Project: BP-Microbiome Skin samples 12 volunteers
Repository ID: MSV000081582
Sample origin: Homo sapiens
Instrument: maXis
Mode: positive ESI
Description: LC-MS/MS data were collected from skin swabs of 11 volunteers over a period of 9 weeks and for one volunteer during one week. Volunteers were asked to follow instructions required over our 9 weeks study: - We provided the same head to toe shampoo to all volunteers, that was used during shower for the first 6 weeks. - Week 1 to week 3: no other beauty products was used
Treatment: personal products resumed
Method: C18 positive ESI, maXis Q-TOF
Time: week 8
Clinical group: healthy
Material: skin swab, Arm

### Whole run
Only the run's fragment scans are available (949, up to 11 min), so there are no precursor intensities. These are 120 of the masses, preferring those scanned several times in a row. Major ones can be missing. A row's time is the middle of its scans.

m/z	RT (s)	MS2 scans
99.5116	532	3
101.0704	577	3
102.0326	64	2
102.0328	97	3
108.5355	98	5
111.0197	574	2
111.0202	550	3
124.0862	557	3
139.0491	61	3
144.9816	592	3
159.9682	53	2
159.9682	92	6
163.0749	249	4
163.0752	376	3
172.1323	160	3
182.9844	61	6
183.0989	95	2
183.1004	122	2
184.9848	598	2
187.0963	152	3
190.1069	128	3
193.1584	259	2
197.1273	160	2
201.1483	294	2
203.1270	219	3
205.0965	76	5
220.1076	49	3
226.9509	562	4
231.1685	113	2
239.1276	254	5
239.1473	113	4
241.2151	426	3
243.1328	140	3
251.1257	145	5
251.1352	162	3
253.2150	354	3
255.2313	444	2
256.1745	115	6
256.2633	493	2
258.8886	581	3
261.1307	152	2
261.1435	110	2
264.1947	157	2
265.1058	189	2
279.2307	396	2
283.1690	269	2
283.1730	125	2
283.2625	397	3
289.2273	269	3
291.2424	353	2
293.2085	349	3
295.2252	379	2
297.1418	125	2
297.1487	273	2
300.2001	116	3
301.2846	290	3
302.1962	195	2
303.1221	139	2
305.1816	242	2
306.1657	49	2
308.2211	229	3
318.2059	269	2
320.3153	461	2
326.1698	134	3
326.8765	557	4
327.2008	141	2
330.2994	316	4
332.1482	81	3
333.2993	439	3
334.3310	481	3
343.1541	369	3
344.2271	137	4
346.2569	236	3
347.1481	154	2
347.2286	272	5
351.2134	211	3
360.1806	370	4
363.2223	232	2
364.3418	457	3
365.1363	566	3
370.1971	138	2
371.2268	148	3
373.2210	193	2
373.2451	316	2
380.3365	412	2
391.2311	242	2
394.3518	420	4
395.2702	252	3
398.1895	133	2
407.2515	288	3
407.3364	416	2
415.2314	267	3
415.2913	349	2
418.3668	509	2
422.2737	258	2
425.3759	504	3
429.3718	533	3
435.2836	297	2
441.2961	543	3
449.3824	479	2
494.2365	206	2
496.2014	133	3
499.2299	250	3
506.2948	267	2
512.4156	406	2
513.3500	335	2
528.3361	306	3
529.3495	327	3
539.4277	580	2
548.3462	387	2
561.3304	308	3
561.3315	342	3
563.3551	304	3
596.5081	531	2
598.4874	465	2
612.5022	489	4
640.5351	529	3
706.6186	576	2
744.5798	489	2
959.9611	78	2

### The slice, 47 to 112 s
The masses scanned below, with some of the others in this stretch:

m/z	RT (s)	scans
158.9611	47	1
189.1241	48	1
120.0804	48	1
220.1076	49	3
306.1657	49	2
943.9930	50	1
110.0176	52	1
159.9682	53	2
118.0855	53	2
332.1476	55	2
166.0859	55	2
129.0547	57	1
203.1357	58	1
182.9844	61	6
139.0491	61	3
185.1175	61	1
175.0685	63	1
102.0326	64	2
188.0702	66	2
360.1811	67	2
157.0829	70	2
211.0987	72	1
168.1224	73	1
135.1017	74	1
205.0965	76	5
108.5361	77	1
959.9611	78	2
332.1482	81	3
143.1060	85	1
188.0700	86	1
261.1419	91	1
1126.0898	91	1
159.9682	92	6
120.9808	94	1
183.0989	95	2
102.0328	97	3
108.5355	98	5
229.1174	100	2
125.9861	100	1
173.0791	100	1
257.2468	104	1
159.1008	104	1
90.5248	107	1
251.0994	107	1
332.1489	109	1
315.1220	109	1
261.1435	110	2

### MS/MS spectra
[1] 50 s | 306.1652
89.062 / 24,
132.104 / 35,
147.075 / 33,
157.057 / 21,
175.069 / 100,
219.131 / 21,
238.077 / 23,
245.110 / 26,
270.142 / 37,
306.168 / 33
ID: Ion formula C12H24N3O6+; adduct and structure open. A better scan would help confirm this. Some main peaks are unassigned, so the spectrum may be mixed.

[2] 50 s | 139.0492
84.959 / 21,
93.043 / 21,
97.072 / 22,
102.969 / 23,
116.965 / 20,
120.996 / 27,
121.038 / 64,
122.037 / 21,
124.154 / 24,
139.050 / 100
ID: Ion C6H7N2O2+, likely [M+H]+ of C6H6N2O2; structure open.

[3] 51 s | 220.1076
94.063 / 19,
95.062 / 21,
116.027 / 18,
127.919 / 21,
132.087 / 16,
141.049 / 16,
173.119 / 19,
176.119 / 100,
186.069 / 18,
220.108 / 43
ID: Best ion formula, uncertain: C11H14N3O2+. This spectrum alone may not be enough to confirm it.

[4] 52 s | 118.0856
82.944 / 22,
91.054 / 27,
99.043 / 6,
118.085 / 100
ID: Ion formula C5H12NO2+; adduct and structure open. A better scan would help confirm this.

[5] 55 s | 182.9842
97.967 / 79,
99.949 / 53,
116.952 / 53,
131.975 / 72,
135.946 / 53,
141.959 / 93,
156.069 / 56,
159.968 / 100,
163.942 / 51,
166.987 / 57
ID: Reads as inorganic or metal-containing ion. A better scan would help confirm this.

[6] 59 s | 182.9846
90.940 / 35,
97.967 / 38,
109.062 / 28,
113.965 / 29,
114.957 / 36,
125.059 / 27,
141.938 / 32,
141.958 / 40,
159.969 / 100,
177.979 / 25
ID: Reads as inorganic or metal-containing ion. A better scan would help confirm this.

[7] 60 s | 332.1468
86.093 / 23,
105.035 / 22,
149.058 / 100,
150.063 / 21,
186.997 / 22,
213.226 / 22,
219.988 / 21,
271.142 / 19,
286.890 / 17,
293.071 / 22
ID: Ion formula C18H22NO5+; adduct and structure open. A better scan would help confirm this.

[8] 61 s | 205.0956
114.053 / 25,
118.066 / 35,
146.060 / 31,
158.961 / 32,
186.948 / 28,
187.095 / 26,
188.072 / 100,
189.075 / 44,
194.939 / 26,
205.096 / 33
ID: Ion formula C11H13N2O2+; adduct and structure open. A better scan would help confirm this.

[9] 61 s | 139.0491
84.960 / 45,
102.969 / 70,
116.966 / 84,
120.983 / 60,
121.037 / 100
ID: Best ion formula, uncertain: C6H7N2O2+. A better scan would help confirm this. Some main peaks are unassigned, so the spectrum may be mixed.

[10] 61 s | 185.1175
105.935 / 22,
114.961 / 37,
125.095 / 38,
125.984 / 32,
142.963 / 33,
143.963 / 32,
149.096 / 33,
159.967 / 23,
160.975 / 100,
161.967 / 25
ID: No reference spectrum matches. No formula scored well. Precursor loses 2 H2O to 149.096, C2H4O2 to 125.095.

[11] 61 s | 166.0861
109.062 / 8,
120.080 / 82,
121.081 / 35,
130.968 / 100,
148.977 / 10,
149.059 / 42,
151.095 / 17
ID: Ion C9H12NO2+, likely [M+H]+ of C9H11NO2; structure open.

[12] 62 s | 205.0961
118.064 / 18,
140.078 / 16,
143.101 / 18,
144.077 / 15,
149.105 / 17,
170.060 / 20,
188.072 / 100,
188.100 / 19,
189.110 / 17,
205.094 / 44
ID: Ion formula C11H13N2O2+; adduct and structure open.

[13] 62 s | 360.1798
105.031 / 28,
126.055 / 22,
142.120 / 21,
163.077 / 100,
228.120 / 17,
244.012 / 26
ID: Best ion formula, uncertain: C20H26NO5+. A better scan would help confirm this. Some main peaks are unassigned, so the spectrum may be mixed.

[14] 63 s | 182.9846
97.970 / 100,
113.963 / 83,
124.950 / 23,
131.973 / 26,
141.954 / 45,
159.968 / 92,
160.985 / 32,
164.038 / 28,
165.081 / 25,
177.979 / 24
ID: Reads as inorganic or metal-containing ion.

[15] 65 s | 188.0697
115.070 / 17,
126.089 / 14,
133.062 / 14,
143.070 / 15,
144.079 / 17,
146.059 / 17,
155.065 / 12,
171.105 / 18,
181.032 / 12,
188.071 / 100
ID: Ion formula C11H10NO2+; adduct and structure open. A better scan would help confirm this.

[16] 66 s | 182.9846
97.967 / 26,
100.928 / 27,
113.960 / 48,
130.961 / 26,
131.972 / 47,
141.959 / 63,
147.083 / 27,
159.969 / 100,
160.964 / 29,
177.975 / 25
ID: Reads as inorganic or metal-containing ion. A better scan would help confirm this.

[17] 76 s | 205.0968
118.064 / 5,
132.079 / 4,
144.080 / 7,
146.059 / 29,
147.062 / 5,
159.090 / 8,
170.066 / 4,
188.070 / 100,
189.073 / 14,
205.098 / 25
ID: Likely Tryptophan, NC(Cc1c[nH]c2ccccc12)C(=O)O (C11H12N2O2, [M+H]+). A better scan would help confirm this.
Peak formulas, by exact mass:
- 118.064 = C8H8N+ from *c1c[nH]c2ccccc12
- 144.080 = C10H10N+ (CH3NO2 lost)
- 146.059 = C9H8NO+ (C2H5NO lost)
- 159.090 = C10H11N2+ tryptophan immonium
- 188.070 = C11H10NO2+ (NH3 lost)
- 205.098 = C11H13N2O2+ (precursor)
Ranked candidates for C11H12N2O2 [M+H]+:
- Tryptophan, NC(Cc1c[nH]c2ccccc12)C(=O)O, p=87%
- something else, p=13%

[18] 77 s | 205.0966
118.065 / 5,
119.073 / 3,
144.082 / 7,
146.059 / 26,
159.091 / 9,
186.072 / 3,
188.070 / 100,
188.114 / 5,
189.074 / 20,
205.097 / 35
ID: Likely Tryptophan, NC(Cc1c[nH]c2ccccc12)C(=O)O (C11H12N2O2, [M+H]+). Class: Indoles and derivatives.
Peak formulas, by exact mass:
- 118.065 = C8H8N+ from *c1c[nH]c2ccccc12
- 144.082 = C10H10N+ (CH3NO2 lost)
- 146.059 = C9H8NO+ (C2H5NO lost)
- 159.091 = C10H11N2+ tryptophan immonium
- 188.070 = C11H10NO2+ (NH3 lost)
- 205.097 = C11H13N2O2+ (precursor)
Ranked candidates for C11H12N2O2 [M+H]+:
- Tryptophan, NC(Cc1c[nH]c2ccccc12)C(=O)O, p=81%
- something else, p=19%

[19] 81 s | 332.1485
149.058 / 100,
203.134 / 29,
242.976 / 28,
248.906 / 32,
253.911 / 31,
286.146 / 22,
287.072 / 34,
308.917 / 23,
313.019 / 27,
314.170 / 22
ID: Ion formula C18H22NO5+; adduct and structure open. A better scan would help confirm this. Some main peaks are unassigned, so the spectrum may be mixed.

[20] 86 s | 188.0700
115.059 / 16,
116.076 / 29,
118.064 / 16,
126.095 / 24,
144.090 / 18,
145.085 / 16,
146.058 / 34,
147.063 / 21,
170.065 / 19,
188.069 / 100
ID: Best ion formula, uncertain: C11H10NO2+. Some main peaks are unassigned, so the spectrum may be mixed.

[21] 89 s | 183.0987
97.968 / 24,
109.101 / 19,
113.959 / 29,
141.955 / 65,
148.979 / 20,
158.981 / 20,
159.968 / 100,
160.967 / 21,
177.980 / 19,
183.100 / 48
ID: Reads as inorganic or metal-containing ion.

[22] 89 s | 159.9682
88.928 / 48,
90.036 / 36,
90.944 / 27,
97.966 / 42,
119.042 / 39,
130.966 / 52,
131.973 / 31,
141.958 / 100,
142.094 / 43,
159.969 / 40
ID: Reads as inorganic or metal-containing ion. A better scan would help confirm this.

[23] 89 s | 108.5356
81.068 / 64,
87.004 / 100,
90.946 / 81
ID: Reads as inorganic or metal-containing ion. A better scan would help confirm this.

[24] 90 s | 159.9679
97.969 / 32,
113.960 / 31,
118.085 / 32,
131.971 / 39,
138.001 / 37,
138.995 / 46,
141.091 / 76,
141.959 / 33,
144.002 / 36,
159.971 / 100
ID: Reads as inorganic or metal-containing ion. A better scan would help confirm this.

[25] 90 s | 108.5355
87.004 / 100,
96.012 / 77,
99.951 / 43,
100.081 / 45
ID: Reads as inorganic or metal-containing ion. A better scan would help confirm this.

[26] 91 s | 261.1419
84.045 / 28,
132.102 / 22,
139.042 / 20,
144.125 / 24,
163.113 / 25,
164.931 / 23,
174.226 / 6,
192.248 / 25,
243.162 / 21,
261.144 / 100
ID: Ion formula C11H21N2O5+; adduct and structure open. A better scan would help confirm this.

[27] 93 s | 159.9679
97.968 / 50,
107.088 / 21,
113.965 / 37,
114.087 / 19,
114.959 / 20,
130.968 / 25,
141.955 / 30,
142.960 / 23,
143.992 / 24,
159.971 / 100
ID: Reads as inorganic or metal-containing ion. A better scan would help confirm this.

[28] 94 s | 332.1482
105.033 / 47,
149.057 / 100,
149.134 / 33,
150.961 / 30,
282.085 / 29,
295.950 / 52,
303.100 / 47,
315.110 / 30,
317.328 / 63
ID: Best ion formula, uncertain: C18H22NO5+. A better scan would help confirm this. Some main peaks are unassigned, so the spectrum may be mixed.

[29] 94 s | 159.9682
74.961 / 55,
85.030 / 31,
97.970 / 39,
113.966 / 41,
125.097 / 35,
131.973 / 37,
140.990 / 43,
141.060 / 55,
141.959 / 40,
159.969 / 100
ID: Reads as inorganic or metal-containing ion. A better scan would help confirm this.

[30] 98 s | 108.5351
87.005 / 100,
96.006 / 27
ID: Reads as inorganic or metal-containing ion. A better scan would help confirm this.

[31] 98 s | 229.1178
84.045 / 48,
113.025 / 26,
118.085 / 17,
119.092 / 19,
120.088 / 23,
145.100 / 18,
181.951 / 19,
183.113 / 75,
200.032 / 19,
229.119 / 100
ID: Ion formula C10H17N2O4+; adduct and structure open. A better scan would help confirm this.

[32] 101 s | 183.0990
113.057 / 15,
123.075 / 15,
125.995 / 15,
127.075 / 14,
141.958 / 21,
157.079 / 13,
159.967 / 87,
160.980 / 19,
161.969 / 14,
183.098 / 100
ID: Reads as inorganic or metal-containing ion. A better scan would help confirm this.

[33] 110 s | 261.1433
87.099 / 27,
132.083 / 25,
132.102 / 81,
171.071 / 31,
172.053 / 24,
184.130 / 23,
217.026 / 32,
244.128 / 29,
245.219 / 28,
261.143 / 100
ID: Ion formula C11H21N2O5+; adduct and structure open. A better scan would help confirm this. Some main peaks are unassigned, so the spectrum may be mixed.

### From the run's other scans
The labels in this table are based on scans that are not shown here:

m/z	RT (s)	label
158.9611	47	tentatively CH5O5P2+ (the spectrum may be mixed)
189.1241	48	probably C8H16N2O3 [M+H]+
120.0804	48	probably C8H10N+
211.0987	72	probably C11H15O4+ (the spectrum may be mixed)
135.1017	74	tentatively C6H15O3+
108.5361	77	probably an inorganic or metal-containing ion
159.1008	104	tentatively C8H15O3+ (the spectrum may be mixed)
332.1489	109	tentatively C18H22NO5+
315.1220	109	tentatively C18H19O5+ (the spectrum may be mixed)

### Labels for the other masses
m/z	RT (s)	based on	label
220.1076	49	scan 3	tentatively C11H14N3O2+
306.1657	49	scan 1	probably C12H24N3O6+ (the spectrum may be mixed)
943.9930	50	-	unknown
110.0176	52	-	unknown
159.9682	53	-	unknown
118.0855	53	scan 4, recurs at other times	probably C5H12NO2+ (perhaps background, or a peak's tail)
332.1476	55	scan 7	probably C18H22NO5+
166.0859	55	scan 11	probably C9H11NO2 [M+H]+
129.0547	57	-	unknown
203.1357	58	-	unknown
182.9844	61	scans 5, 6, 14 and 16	probably an inorganic or metal-containing ion
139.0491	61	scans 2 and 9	probably C6H6N2O2 [M+H]+
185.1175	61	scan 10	unknown
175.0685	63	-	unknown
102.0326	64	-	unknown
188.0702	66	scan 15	probably C11H10NO2+
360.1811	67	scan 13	tentatively C20H26NO5+ (the spectrum may be mixed)
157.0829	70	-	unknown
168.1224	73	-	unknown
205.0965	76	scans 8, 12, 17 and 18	likely Tryptophan, C11H12N2O2 [M+H]+
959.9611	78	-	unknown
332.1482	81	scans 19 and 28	probably C18H22NO5+ (the spectrum may be mixed)
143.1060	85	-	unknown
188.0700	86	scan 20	tentatively C11H10NO2+ (the spectrum may be mixed)
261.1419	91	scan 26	probably C11H21N2O5+
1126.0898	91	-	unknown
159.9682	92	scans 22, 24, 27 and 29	probably an inorganic or metal-containing ion
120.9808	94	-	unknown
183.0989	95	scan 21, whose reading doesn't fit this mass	unknown
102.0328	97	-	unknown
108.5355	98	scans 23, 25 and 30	probably an inorganic or metal-containing ion
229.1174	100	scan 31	probably C10H17N2O4+
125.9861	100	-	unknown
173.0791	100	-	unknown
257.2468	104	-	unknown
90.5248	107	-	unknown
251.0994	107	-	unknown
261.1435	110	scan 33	probably C11H21N2O5+ (the spectrum may be mixed)